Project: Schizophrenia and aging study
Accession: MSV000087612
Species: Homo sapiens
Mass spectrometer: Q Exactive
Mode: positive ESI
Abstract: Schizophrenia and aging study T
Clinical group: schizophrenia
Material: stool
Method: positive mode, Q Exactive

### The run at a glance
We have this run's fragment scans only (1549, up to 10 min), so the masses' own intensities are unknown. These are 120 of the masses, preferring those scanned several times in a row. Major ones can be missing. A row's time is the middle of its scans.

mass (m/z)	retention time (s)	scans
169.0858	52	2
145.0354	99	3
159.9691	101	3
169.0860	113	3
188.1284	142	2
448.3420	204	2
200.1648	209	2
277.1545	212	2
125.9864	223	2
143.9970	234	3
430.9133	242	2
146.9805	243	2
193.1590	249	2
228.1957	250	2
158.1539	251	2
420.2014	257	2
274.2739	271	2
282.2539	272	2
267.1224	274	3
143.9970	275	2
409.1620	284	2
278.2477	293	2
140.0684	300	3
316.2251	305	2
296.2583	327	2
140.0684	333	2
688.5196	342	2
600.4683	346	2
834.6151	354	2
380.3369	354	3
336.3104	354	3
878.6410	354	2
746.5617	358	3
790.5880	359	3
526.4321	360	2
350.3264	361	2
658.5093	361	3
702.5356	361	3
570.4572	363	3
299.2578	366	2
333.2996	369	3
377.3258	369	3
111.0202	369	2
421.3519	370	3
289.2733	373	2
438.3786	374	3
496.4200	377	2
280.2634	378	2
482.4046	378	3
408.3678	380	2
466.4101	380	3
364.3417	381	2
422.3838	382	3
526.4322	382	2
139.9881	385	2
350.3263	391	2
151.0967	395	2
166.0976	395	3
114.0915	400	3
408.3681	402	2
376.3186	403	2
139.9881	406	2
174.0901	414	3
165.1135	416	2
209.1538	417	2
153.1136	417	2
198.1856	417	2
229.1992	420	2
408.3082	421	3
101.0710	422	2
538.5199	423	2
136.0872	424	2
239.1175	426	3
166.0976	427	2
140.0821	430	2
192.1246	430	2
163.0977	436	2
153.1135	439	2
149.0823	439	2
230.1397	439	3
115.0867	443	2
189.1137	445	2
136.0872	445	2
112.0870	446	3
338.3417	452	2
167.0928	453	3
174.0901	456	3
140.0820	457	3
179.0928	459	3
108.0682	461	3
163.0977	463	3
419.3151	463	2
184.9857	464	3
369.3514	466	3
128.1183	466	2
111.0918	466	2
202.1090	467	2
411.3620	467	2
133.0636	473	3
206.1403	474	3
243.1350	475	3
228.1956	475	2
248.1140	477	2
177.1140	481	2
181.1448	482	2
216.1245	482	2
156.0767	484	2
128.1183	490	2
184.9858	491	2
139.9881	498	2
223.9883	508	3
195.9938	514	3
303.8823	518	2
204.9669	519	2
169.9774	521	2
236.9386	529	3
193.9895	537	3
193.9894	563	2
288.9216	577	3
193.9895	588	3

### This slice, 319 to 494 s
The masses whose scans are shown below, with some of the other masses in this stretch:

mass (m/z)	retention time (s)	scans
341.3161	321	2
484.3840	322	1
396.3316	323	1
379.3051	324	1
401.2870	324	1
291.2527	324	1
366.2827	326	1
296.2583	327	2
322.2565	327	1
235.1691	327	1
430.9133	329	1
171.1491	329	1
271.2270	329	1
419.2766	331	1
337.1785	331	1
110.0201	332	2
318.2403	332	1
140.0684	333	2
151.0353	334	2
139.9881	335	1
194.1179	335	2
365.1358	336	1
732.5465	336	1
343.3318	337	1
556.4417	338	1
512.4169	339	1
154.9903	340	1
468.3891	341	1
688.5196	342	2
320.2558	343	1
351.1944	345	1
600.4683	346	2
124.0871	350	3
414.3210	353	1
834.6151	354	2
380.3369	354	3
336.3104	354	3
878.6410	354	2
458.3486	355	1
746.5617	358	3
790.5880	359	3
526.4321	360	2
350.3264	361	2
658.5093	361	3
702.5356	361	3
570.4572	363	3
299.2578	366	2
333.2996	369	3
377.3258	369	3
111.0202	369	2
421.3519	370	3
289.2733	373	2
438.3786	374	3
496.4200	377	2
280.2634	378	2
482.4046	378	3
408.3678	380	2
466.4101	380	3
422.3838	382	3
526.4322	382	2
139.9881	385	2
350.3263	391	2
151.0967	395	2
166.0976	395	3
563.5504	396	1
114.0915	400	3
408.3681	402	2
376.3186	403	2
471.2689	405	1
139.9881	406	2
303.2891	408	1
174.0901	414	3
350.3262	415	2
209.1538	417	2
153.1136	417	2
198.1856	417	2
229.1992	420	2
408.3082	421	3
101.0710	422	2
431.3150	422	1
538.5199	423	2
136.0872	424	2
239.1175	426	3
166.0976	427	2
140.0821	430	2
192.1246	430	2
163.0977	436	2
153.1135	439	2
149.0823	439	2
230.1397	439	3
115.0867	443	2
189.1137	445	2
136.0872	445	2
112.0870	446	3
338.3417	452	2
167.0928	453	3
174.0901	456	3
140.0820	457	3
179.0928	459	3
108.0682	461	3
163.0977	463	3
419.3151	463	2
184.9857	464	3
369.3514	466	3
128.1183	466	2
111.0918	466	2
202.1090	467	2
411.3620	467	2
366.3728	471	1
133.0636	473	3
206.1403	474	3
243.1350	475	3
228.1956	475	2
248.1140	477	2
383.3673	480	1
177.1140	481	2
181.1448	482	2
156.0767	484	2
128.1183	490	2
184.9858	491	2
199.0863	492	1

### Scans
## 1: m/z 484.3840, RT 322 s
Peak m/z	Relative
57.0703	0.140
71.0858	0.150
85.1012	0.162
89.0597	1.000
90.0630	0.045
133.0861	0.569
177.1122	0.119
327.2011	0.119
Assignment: [M+NH4]+ of C24H50O8; a weak lead is CCCCCCCCCCOCCOCCOCCOCCOCCOCCOCCO or something close to it.
Peaks:
57.0703: C4H9+
71.0858: C5H11+
85.1012: C6H13+
89.0597: C4H9O2+
133.0861: C6H13O3+
177.1122: C8H17O4+
327.2011: C14H31O8+

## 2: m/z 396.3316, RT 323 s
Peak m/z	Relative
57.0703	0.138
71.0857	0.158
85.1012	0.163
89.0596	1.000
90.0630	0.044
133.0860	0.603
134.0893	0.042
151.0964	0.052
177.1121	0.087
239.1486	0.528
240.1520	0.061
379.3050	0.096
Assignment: [M+NH4]+ of C20H42O6; a weak lead is 2-[2-[2-[2-(2-decoxyethoxy)ethoxy]ethoxy]ethoxy]ethanol, CCCCCCCCCCOCCOCCOCCOCCOCCO or something close to it. Likely class: Organooxygen compounds.
Peaks:
57.0703: C4H9+
71.0857: C5H11+
85.1012: C6H13+
89.0596: C4H9O2+
133.0860: C6H13O3+
151.0964: C6H15O4+
177.1121: C8H17O4+
239.1486: C10H23O6+
379.3050: C20H43O6+

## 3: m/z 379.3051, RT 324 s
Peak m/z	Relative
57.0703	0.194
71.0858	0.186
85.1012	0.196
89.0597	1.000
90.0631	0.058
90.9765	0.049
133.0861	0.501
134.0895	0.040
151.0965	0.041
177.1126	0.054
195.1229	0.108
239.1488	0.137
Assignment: Elutes with scan 2, and the two masses fit one molecule, C20H42O6, as [M+NH4]+ there and [M+H]+ here. [M+H]+ of C20H42O6; a weak lead is 2-[2-[2-[2-(2-decoxyethoxy)ethoxy]ethoxy]ethoxy]ethanol, CCCCCCCCCCOCCOCCOCCOCCOCCO or something close to it. Likely class: Organooxygen compounds.
Peaks:
57.0703: C4H9+
71.0858: C5H11+
85.1012: C6H13+
89.0597: C4H9O2+
133.0861: C6H13O3+
151.0965: C6H15O4+
177.1126: C8H17O4+
195.1229: C8H19O5+
239.1488: C10H23O6+

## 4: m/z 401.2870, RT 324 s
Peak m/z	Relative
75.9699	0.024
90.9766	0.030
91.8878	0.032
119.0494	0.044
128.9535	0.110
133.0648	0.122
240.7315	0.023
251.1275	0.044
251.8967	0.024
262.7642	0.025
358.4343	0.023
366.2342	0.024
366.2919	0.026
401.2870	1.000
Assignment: Appears at about the same time as scan 2, and together they fit one molecule, C20H42O6, as [M+NH4]+ there and [M+Na]+ here. The ion is then C20H42NaO6+.

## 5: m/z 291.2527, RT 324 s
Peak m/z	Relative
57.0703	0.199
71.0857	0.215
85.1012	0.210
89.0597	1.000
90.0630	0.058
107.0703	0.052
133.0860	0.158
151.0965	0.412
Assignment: Likely 2-[2-(2-decoxyethoxy)ethoxy]ethanol, CCCCCCCCCCOCCOCCOCCO or a close isomer (C16H34O4, [M+H]+).
Peaks:
57.0703: C4H9+
71.0857: C5H11+
85.1012: C6H13+
107.0703: C4H11O3+
151.0965: C6H15O4+

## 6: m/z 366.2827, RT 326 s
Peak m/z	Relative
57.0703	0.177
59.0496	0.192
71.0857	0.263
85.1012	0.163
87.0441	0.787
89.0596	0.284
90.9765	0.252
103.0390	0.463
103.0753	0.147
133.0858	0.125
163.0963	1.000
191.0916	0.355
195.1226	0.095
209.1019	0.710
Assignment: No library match. No formula scored well. Fragments with one fitting formula: 163.0963 C7H15O4+, 133.0858 C6H13O3+, 103.0753 C5H11O2+, 103.0390 C4H7O3+, 89.0596 C4H9O2+, 87.0441 C4H7O2+, 85.1012 C6H13+, 71.0857 C5H11+, 59.0496 C3H7O+, 57.0703 C4H9+.

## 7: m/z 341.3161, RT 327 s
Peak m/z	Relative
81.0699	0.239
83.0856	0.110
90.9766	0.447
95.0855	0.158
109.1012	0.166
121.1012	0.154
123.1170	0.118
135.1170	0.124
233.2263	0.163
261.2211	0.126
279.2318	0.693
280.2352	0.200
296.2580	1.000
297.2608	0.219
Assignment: Tentative composition C20H41N2O2+. A better scan would help confirm this.
Ranked candidates for C20H40N2O2 [M+H]+:
CC(C)CCC(CC(=O)NCCCN(C)C)C1CCOC(C)(C)C1 27%
CC(C)CCC1(CC(=O)NCCCN(C)C)CCOC(C(C)C)C1 3%
not listed 70%
Peaks:
81.0699: C6H9+
83.0856: C6H11+
95.0855: C7H11+
109.1012: C8H13+
121.1012: C9H13+
123.1170: C9H15+
135.1170: C10H15+
233.2263: C17H29+
296.2580: C18H34NO2+

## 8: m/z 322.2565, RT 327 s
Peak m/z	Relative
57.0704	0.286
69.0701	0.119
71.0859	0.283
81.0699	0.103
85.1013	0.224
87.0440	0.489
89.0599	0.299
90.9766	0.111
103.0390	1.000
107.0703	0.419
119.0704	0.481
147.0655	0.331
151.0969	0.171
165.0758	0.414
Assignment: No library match. No formula scored well. Fragments with one fitting formula: 119.0704 C5H11O3+, 107.0703 C4H11O3+, 103.0390 C4H7O3+, 89.0599 C4H9O2+, 87.0440 C4H7O2+, 85.1013 C6H13+, 81.0699 C6H9+, 71.0859 C5H11+, 69.0701 C5H9+, 57.0704 C4H9+.

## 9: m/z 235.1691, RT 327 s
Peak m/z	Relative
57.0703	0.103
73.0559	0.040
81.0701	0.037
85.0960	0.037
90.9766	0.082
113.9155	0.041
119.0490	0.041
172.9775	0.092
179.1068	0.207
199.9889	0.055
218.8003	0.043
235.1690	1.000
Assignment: C15H23O2+; most likely C15H22O2 as [M+H]+. No structure assigned.

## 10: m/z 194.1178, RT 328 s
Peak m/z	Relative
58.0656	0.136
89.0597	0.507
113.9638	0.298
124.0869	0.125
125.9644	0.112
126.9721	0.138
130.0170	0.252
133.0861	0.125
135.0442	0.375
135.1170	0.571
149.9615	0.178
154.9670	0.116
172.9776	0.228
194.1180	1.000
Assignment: Tentative composition C11H16NO2+. A better scan would help confirm this.

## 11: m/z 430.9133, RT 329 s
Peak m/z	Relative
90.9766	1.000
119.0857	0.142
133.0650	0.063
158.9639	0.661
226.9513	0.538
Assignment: Reads as salt cluster ion.

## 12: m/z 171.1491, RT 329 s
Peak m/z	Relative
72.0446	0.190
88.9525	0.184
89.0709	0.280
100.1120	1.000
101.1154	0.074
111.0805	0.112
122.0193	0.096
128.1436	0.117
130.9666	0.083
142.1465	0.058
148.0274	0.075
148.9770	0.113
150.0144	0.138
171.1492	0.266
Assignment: C9H19N2O+; most likely C9H18N2O as [M+H]+. No structure assigned.
Peaks:
72.0446: C3H6NO+
89.0709: C3H9N2O+
100.1120: C6H14N+
111.0805: C7H11O+
128.1436: C8H18N+
171.1492: C9H19N2O+ (precursor)

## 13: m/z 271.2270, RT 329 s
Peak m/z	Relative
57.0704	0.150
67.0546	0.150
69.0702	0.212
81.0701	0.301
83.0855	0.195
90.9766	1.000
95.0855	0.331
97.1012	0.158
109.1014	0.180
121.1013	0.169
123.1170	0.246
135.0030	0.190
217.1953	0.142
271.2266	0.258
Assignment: C16H31O3+; most likely C16H30O3 as [M+H]+. No structure assigned. A better scan would help confirm this.
Peaks:
57.0704: C4H9+
67.0546: C5H7+
69.0702: C5H9+
81.0701: C6H9+
83.0855: C6H11+
95.0855: C7H11+
97.1012: C7H13+
109.1014: C8H13+
121.1013: C9H13+
123.1170: C9H15+
217.1953: C16H25+
271.2266: C16H31O3+ (precursor)

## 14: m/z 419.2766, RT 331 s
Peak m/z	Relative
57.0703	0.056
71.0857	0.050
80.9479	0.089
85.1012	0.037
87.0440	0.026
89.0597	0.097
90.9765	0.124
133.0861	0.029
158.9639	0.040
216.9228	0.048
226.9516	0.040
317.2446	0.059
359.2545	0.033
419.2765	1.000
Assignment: Tentative composition C23H40NaO5+. A better scan would help confirm this.

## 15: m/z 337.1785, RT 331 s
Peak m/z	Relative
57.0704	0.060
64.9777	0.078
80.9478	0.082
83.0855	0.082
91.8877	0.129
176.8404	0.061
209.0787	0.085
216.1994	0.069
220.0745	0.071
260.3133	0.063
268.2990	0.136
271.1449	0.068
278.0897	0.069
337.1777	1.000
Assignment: Tentative composition C20H26NaO3+. A better scan would help confirm this.

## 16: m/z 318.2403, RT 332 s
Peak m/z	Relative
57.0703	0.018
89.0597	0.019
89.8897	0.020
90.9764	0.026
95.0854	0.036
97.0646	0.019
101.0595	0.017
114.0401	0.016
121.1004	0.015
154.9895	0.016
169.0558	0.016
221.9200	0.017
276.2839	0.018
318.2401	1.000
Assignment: Composition C18H33NNaO2+; not identified further. This ion alone may not settle the call.

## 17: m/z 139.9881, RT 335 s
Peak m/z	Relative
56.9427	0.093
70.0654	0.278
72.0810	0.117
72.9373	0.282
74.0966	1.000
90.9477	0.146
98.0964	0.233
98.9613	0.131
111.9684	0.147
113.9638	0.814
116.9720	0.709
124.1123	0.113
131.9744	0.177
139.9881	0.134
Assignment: Reads as inorganic or metal-containing ion. A better scan would help confirm this.

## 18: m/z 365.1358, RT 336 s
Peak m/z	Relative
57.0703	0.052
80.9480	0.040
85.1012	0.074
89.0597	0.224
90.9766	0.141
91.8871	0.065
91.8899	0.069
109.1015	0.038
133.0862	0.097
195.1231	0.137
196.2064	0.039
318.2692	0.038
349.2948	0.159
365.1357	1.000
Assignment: Composition C20H22NaO5+; not identified further. This ion alone may not settle the call.

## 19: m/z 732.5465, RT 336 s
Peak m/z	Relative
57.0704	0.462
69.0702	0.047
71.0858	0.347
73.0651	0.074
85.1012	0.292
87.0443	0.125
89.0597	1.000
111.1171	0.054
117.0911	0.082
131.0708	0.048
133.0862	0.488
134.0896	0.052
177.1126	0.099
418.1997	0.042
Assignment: C36H78NO13+; most likely C36H74O13 as [M+NH4]+. No structure assigned.
Ranked candidates for C36H74O13 [M+NH4]+:
CCCCCCCCCCCCOCCOCCOCCOCCOCCOCCOCCOCCOCCOCCOCCOCCO 46%
not listed 54%
Peaks:
57.0704: C4H9+
69.0702: C5H9+
71.0858: C5H11+
73.0651: C4H9O+
85.1012: C6H13+
87.0443: C4H7O2+
89.0597: C4H9O2+
111.1171: C8H15+
117.0911: C6H13O2+
131.0708: C6H11O3+
133.0862: C6H13O3+
177.1126: C8H17O4+

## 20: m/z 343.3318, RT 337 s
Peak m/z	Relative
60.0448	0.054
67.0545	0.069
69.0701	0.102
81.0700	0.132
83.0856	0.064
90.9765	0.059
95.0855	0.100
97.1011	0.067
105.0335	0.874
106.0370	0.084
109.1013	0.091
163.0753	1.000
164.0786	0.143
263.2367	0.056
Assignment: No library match. Tentative formulas, best first: C20H43N2O2+ 0.57. Top candidate: [M+H]+ of C20H42N2O2. If C20H43N2O2+: assigned product ions: 109.1013 C8H13+, 97.1011 C7H13+, 95.0855 C7H11+, 83.0856 C6H11+, 81.0700 C6H9+, 69.0701 C5H9+, 67.0545 C5H7+, 60.0448 C2H6NO+.

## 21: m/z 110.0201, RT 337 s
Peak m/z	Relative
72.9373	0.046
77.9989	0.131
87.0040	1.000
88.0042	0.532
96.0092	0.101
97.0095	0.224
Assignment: Reads as inorganic or metal-containing ion.

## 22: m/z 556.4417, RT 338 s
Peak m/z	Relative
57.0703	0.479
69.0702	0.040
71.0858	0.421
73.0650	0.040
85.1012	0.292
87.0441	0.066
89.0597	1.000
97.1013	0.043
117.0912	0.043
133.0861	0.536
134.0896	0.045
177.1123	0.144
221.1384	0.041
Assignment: Likely Octaethylene glycol monododecyl ether, CCCCCCCCCCCCOCCOCCOCCOCCOCCOCCOCCOCCO or a close isomer (C28H58O9, [M+NH4]+). Likely class: Organooxygen compounds.
Peaks:
57.0703: C4H9+
69.0702: C5H9+
71.0858: C5H11+
73.0650: C4H9O+
85.1012: C6H13+
87.0441: C4H7O2+
89.0597: C4H9O2+
97.1013: C7H13+
117.0912: C6H13O2+
133.0861: C6H13O3+
177.1123: C8H17O4+
221.1384: C10H21O5+

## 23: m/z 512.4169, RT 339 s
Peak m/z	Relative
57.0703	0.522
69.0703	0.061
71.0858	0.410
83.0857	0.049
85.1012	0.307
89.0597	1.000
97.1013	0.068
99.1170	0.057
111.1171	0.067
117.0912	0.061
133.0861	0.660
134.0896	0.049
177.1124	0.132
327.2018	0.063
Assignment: [M+NH4]+ of C26H54O8; a weak lead is Dodecylheptaglycol, CCCCCCCCCCCCOCCOCCOCCOCCOCCOCCOCCO or something close to it. Likely class: Organooxygen compounds.
Peaks:
57.0703: C4H9+
69.0703: C5H9+
71.0858: C5H11+
83.0857: C6H11+
85.1012: C6H13+
89.0597: C4H9O2+
97.1013: C7H13+
99.1170: C7H15+
111.1171: C8H15+
117.0912: C6H13O2+
133.0861: C6H13O3+
177.1124: C8H17O4+
327.2018: C14H31O8+

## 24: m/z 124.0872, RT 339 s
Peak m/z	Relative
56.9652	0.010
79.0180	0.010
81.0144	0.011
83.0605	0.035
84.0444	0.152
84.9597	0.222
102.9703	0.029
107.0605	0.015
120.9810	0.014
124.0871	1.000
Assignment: Tentative composition C6H10N3+. The call may need more than this one scan.

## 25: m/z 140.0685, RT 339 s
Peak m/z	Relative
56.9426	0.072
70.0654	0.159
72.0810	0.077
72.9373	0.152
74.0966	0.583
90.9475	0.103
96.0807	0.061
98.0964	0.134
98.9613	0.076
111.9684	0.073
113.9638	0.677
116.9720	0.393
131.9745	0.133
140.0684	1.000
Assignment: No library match. No formula scored well. Fragments with one fitting formula: 72.0810 C4H10N+, 70.0654 C4H8N+.

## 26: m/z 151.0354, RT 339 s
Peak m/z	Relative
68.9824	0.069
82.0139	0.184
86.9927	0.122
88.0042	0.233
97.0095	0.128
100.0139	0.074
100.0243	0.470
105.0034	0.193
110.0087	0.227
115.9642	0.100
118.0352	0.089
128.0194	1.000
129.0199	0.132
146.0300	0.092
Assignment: Reads as magnesium adduct ion (MgC5H7N2O2+). A better scan would help confirm this.

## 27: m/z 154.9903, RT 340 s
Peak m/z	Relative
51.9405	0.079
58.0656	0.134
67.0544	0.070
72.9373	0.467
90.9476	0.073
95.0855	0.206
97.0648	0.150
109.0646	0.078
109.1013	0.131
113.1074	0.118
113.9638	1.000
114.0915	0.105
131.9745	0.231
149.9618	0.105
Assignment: Reads as iron adduct ion (FeC4H7N2O+).

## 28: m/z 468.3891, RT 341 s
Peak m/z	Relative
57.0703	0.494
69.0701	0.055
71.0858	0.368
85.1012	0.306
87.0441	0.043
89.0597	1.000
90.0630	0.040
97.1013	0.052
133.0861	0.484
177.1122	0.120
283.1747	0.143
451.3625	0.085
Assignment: [M+NH4]+ of C24H50O7; a weak lead is Hexaethylene glycol monododecyl ether, CCCCCCCCCCCCOCCOCCOCCOCCOCCOCCO or something close to it. Likely class: Organooxygen compounds.
Peaks:
57.0703: C4H9+
69.0701: C5H9+
71.0858: C5H11+
85.1012: C6H13+
87.0441: C4H7O2+
97.1013: C7H13+
283.1747: C12H27O7+
451.3625: C24H51O7+

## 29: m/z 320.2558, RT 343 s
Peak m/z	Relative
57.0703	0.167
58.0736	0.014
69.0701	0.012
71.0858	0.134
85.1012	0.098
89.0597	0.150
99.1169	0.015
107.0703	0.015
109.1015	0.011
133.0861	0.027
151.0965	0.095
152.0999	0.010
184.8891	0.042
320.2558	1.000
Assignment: Tentative composition C18H35NNaO2+.
Peaks:
57.0703: C4H9+
69.0701: C5H9+
71.0858: C5H11+
85.1012: C6H13+
99.1169: C7H15+
109.1015: C8H13+
320.2558: C18H35NNaO2+ (precursor)

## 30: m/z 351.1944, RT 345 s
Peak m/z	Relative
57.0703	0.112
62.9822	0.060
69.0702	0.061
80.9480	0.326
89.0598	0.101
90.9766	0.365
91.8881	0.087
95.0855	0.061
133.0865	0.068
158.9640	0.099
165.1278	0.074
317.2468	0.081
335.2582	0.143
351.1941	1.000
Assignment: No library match. No formula scored well. Fragments with one fitting formula: 165.1278 C11H17O+, 95.0855 C7H11+, 89.0598 C4H9O2+, 69.0702 C5H9+, 57.0703 C4H9+.

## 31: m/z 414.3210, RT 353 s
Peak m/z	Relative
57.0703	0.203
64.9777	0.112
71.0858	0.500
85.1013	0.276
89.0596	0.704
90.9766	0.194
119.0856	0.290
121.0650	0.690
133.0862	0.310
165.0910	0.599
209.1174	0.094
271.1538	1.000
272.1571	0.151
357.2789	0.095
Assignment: Composition C23H44NO5+; not identified further.
Peaks:
57.0703: C4H9+
71.0858: C5H11+
85.1013: C6H13+
119.0856: C9H11+
121.0650: C8H9O+
165.0910: C10H13O2+
209.1174: C12H17O3+
271.1538: C14H23O5+

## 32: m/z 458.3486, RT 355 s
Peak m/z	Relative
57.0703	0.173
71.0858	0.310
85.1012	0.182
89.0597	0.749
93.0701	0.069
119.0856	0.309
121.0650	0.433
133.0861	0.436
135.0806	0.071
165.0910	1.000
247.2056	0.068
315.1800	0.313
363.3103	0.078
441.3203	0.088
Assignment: C25H48NO6+; most likely C25H44O6 as [M+NH4]+. No structure assigned.
Ranked candidates for C25H44O6 [M+NH4]+:
CCCCCCC(C)(C)c1ccc(OCCOCCOCCOCCOCCO)cc1 27%
CCCCCCCCCc1ccc(OCCOCCOCCOCCOCCO)cc1 25%
not listed 48%
Peaks:
57.0703: C4H9+
71.0858: C5H11+
85.1012: C6H13+
93.0701: C7H9+
119.0856: C9H11+
121.0650: C8H9O+
135.0806: C9H11O+
165.0910: C10H13O2+
247.2056: C17H27O+
315.1800: C16H27O6+
363.3103: C20H43O5+
441.3203: C25H45O6+

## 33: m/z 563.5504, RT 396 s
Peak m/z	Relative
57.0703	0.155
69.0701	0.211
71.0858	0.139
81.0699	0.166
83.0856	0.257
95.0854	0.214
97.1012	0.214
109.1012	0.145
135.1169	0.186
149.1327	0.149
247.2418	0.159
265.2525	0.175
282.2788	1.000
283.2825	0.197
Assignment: Composition C36H71N2O2+; not identified further. Likely class: Fatty Acyls.
Peaks:
57.0703: C4H9+
69.0701: C5H9+
71.0858: C5H11+
81.0699: C6H9+
83.0856: C6H11+
95.0854: C7H11+
97.1012: C7H13+
109.1012: C8H13+
135.1169: C10H15+
149.1327: C11H17+
247.2418: C18H31+
265.2525: C18H33O+
282.2788: C18H36NO+

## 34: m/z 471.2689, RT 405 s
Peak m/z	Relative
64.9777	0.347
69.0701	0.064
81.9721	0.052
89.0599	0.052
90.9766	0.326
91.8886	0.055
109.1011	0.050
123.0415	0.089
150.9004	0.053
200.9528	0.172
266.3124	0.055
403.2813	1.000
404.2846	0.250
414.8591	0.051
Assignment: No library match. No formula scored well. Fragments with one fitting formula: 109.1011 C8H13+, 89.0599 C4H9O2+, 69.0701 C5H9+.

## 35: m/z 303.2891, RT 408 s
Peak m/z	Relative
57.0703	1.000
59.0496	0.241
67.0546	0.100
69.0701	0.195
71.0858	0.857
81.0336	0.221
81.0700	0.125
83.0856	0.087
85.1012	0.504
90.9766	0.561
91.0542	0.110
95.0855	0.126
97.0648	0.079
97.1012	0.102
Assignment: C18H39O3+; most likely C18H38O3 as [M+H]+. No structure assigned.
Peaks:
57.0703: C4H9+
59.0496: C3H7O+
67.0546: C5H7+
69.0701: C5H9+
71.0858: C5H11+
81.0700: C6H9+
83.0856: C6H11+
85.1012: C6H13+
95.0855: C7H11+
97.0648: C6H9O+
97.1012: C7H13+

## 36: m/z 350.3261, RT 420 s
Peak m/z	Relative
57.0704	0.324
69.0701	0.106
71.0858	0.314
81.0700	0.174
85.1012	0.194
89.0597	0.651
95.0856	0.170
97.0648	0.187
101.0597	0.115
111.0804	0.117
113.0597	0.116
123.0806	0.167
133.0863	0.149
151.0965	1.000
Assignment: C19H44NO4+; most likely C19H40O4 as [M+NH4]+. No structure assigned. Likely class: Organooxygen compounds.
Ranked candidates for C19H40O4 [M+NH4]+:
2-[2-(2-tridecoxyethoxy)ethoxy]ethanol, CCCCCCCCCCCCCOCCOCCOCCO 44%
2-[2-[2-(11-methyldodecoxy)ethoxy]ethoxy]ethanol, CC(C)CCCCCCCCCCOCCOCCOCCO 4%
not listed 52%
Peaks:
57.0704: C4H9+
69.0701: C5H9+
71.0858: C5H11+
81.0700: C6H9+
85.1012: C6H13+
95.0856: C7H11+
97.0648: C6H9O+
101.0597: C5H9O2+
111.0804: C7H11O+
113.0597: C6H9O2+
123.0806: C8H11O+
151.0965: C6H15O4+

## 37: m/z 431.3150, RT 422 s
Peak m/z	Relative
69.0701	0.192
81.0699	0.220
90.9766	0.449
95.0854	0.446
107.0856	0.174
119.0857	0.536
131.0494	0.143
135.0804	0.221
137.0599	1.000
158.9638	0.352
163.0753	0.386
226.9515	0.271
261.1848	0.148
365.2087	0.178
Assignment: Tentative composition C27H43O4+.
Peaks:
69.0701: C5H9+
81.0699: C6H9+
95.0854: C7H11+
107.0856: C8H11+
119.0857: C9H11+
131.0494: C9H7O+
135.0804: C9H11O+
137.0599: C8H9O2+
163.0753: C10H11O2+
261.1848: C17H25O2+

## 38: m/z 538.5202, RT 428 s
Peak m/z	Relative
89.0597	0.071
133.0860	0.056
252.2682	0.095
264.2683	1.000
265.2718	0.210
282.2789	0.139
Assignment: [M+H]+ of Cer 18:1;O2/16:0, C34H67NO3 (rule-based lipid annotation). Double-bond positions are not determined.
Peaks:
252.2682: C17H34N+
264.2683: C18H34N+
282.2789: C18H36NO+

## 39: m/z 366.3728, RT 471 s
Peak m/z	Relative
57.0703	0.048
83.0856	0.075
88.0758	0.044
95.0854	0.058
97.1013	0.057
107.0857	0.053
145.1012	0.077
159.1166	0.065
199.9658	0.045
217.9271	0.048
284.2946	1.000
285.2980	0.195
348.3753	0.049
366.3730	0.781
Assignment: C24H48NO+; most likely C24H47NO as [M+H]+. No structure assigned.
Ranked candidates for C24H47NO [M+H]+:
N-cyclohexyloctadecanamide, CCCCCCCCCCCCCCCCCC(=O)NC1CCCCC1 47%
not listed 53%
Peaks:
57.0703: C4H9+
83.0856: C6H11+
88.0758: C4H10NO+
95.0854: C7H11+
97.1013: C7H13+
107.0857: C8H11+
284.2946: C18H38NO+
366.3730: C24H48NO+ (precursor)

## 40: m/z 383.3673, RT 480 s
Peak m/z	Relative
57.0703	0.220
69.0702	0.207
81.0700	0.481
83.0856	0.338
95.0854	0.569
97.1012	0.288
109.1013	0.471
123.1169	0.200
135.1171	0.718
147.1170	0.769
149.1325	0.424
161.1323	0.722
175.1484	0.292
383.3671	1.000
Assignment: Composition C28H47+; not identified further. Likely class: Steroids and steroid derivatives.
Ranked candidates:
Campesterol, CC(C)C(C)CCC(C)C1CCC2C3CC=C4CC(O)CCC4(C)C3CCC12C as [M+H-H2O]+ 26%
6alpha-hydroxycampestanol, CC(C)C(C)CCC(C)C1CCC2C3CC(O)C4CC(O)CCC4(C)C3CCC12C as [M+H-2H2O]+ 4%
not listed 70%
Peaks:
57.0703: C4H9+
69.0702: C5H9+
81.0700: C6H9+
83.0856: C6H11+
95.0854: C7H11+
97.1012: C7H13+
109.1013: C8H13+
123.1169: C9H15+
135.1171: C10H15+
147.1170: C11H15+
149.1325: C11H17+
161.1323: C12H17+
175.1484: C13H19+
383.3671: C28H47+ (precursor)

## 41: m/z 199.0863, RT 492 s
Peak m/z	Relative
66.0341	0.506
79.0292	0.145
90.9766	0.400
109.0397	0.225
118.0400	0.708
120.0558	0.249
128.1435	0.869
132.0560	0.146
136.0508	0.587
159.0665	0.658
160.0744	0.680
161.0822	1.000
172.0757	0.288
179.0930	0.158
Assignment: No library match. No formula scored well. Losses from the precursor: HCN to 172.0757. Fragments with one fitting formula: 159.0665 C8H7N4+, 132.0560 C7H6N3+, 79.0292 C4H3N2+, 66.0341 C4H4N+.

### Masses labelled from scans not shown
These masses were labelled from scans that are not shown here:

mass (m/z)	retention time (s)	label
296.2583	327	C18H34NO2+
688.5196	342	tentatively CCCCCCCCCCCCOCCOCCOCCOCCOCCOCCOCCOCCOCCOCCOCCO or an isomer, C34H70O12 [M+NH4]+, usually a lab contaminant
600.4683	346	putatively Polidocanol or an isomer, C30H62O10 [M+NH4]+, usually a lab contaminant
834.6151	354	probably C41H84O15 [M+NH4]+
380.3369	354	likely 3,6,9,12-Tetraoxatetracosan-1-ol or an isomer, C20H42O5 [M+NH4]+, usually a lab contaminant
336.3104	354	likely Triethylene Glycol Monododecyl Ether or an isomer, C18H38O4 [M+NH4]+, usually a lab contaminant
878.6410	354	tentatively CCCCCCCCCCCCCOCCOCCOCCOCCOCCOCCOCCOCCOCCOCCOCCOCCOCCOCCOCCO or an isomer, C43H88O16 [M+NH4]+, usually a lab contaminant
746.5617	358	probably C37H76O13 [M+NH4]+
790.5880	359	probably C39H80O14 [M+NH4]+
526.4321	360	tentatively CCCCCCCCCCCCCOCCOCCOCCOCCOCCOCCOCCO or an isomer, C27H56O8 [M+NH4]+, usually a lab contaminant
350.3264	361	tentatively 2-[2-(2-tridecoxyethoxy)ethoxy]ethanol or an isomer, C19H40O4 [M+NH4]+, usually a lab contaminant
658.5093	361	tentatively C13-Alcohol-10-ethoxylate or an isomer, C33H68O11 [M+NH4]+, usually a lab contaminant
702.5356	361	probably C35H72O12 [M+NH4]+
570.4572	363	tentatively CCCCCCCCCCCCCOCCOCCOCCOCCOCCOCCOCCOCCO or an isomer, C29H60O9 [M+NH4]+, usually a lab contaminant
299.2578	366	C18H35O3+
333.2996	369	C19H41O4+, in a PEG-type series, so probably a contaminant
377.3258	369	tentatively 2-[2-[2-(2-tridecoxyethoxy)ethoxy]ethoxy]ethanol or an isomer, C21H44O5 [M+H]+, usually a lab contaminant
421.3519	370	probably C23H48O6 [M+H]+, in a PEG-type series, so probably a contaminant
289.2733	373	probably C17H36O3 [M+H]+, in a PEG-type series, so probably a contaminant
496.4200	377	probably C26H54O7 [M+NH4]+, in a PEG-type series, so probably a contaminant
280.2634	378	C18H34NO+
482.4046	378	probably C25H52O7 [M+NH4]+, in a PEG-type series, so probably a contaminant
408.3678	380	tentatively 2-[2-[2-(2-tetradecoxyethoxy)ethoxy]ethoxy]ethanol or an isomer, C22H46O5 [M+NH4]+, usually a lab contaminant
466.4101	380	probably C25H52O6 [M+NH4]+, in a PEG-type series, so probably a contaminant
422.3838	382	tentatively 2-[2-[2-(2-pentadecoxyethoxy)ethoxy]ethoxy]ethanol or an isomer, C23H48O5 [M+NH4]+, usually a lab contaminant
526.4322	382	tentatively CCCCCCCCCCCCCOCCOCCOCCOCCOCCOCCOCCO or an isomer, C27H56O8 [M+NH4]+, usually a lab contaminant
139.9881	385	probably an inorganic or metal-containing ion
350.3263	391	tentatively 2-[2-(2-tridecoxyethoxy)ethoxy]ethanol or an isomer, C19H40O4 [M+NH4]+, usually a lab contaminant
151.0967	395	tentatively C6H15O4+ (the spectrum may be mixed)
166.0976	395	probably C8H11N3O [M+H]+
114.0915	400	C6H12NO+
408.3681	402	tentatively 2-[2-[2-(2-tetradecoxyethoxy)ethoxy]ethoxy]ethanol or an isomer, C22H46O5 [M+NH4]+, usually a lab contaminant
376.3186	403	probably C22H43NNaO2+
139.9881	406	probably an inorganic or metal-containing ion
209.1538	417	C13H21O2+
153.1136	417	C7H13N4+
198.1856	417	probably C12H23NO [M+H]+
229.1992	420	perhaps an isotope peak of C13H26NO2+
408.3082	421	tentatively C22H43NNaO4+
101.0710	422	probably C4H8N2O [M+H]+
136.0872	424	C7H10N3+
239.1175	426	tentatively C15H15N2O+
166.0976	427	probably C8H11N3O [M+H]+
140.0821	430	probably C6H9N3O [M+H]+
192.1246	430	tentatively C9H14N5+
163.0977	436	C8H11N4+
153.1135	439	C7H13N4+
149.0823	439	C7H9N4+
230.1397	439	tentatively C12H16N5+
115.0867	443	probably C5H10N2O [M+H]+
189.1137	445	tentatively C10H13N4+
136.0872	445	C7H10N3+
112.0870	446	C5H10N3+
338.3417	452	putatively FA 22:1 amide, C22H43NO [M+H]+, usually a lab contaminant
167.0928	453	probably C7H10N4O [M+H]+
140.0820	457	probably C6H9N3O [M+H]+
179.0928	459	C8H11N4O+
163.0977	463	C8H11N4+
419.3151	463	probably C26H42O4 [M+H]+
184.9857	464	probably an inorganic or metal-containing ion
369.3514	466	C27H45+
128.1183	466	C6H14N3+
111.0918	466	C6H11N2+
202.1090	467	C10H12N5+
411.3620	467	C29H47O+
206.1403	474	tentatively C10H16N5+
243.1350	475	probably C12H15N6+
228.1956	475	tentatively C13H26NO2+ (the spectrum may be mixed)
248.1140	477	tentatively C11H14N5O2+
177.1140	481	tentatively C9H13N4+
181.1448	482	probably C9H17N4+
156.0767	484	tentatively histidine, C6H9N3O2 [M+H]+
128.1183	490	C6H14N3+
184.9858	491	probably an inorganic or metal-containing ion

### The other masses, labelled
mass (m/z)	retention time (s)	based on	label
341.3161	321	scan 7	tentatively C20H41N2O2+
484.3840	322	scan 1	tentatively CCCCCCCCCCOCCOCCOCCOCCOCCOCCOCCO or an isomer, C24H50O8 [M+NH4]+, usually a lab contaminant
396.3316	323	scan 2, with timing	probably [M+NH4]+ of the molecule that gives 379.3051 (C20H42O6), usually a lab contaminant
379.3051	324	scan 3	tentatively 2-[2-[2-[2-(2-decoxyethoxy)ethoxy]ethoxy]ethoxy]ethanol or an isomer, C20H42O6 [M+H]+, usually a lab contaminant
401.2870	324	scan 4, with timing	probably [M+Na]+ of the molecule that gives 379.3051 (C20H42O6), usually a lab contaminant
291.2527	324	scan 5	likely 2-[2-(2-decoxyethoxy)ethoxy]ethanol or an isomer, C16H34O4 [M+H]+, usually a lab contaminant
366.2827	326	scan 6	unknown
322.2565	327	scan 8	unknown
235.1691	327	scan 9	probably C15H22O2 [M+H]+
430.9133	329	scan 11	probably a salt cluster ion
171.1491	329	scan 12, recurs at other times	probably C9H18N2O [M+H]+ (perhaps background, or a peak's tail)
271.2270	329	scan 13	probably C16H30O3 [M+H]+
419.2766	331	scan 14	tentatively C23H40NaO5+
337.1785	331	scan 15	tentatively C20H26NaO3+
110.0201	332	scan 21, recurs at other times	probably an inorganic or metal-containing ion (perhaps background, or a peak's tail)
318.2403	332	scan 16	probably C18H33NNaO2+
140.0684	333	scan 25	unknown
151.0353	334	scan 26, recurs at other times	probably a magnesium adduct ion (perhaps background, or a peak's tail)
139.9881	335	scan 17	probably an inorganic or metal-containing ion
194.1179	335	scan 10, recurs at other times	tentatively C11H16NO2+ (perhaps background, or a peak's tail)
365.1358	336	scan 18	probably C20H22NaO5+
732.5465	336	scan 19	probably C36H74O13 [M+NH4]+, in a PEG-type series, so probably a contaminant
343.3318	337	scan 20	unknown
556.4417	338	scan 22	likely Octaethylene glycol monododecyl ether or an isomer, C28H58O9 [M+NH4]+, usually a lab contaminant
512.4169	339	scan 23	tentatively Dodecylheptaglycol or an isomer, C26H54O8 [M+NH4]+, usually a lab contaminant
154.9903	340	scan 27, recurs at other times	probably an iron adduct ion (perhaps background, or a peak's tail)
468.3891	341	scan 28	tentatively Hexaethylene glycol monododecyl ether or an isomer, C24H50O7 [M+NH4]+, usually a lab contaminant
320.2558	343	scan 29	tentatively C18H35NNaO2+
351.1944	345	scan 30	unknown
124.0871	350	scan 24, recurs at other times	tentatively C6H10N3+ (perhaps background, or a peak's tail)
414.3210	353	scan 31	C23H44NO5+
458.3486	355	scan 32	probably C25H44O6 [M+NH4]+
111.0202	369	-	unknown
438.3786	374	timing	probably [M+NH4]+ of the molecule that gives 421.3519 (C23H48O6), in a PEG-type series, so probably a contaminant
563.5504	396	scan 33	C36H71N2O2+
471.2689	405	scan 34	unknown
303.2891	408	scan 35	probably C18H38O3 [M+H]+
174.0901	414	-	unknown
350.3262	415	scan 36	probably C19H40O4 [M+NH4]+
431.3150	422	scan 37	tentatively C27H43O4+
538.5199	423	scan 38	Cer 18:1;O2/16:0, C34H67NO3 [M+H]+
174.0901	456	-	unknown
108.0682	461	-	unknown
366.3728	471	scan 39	probably C24H47NO [M+H]+
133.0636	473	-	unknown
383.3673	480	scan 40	C28H47+
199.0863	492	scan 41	unknown

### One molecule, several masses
- At 324 s, 3 masses probably come from one molecule, tentatively 2-[2-[2-[2-(2-decoxyethoxy)ethoxy]ethoxy]ethoxy]ethanol or an isomer (C20H42O6), usually a lab contaminant: 379.3051 [M+H]+, 401.2870 [M+Na]+ and 396.3316 [M+NH4]+.
- At 370 s, 2 masses probably come from one molecule, C23H48O6, in a PEG-type series, so probably a contaminant: 421.3519 [M+H]+ and 438.3786 [M+NH4]+.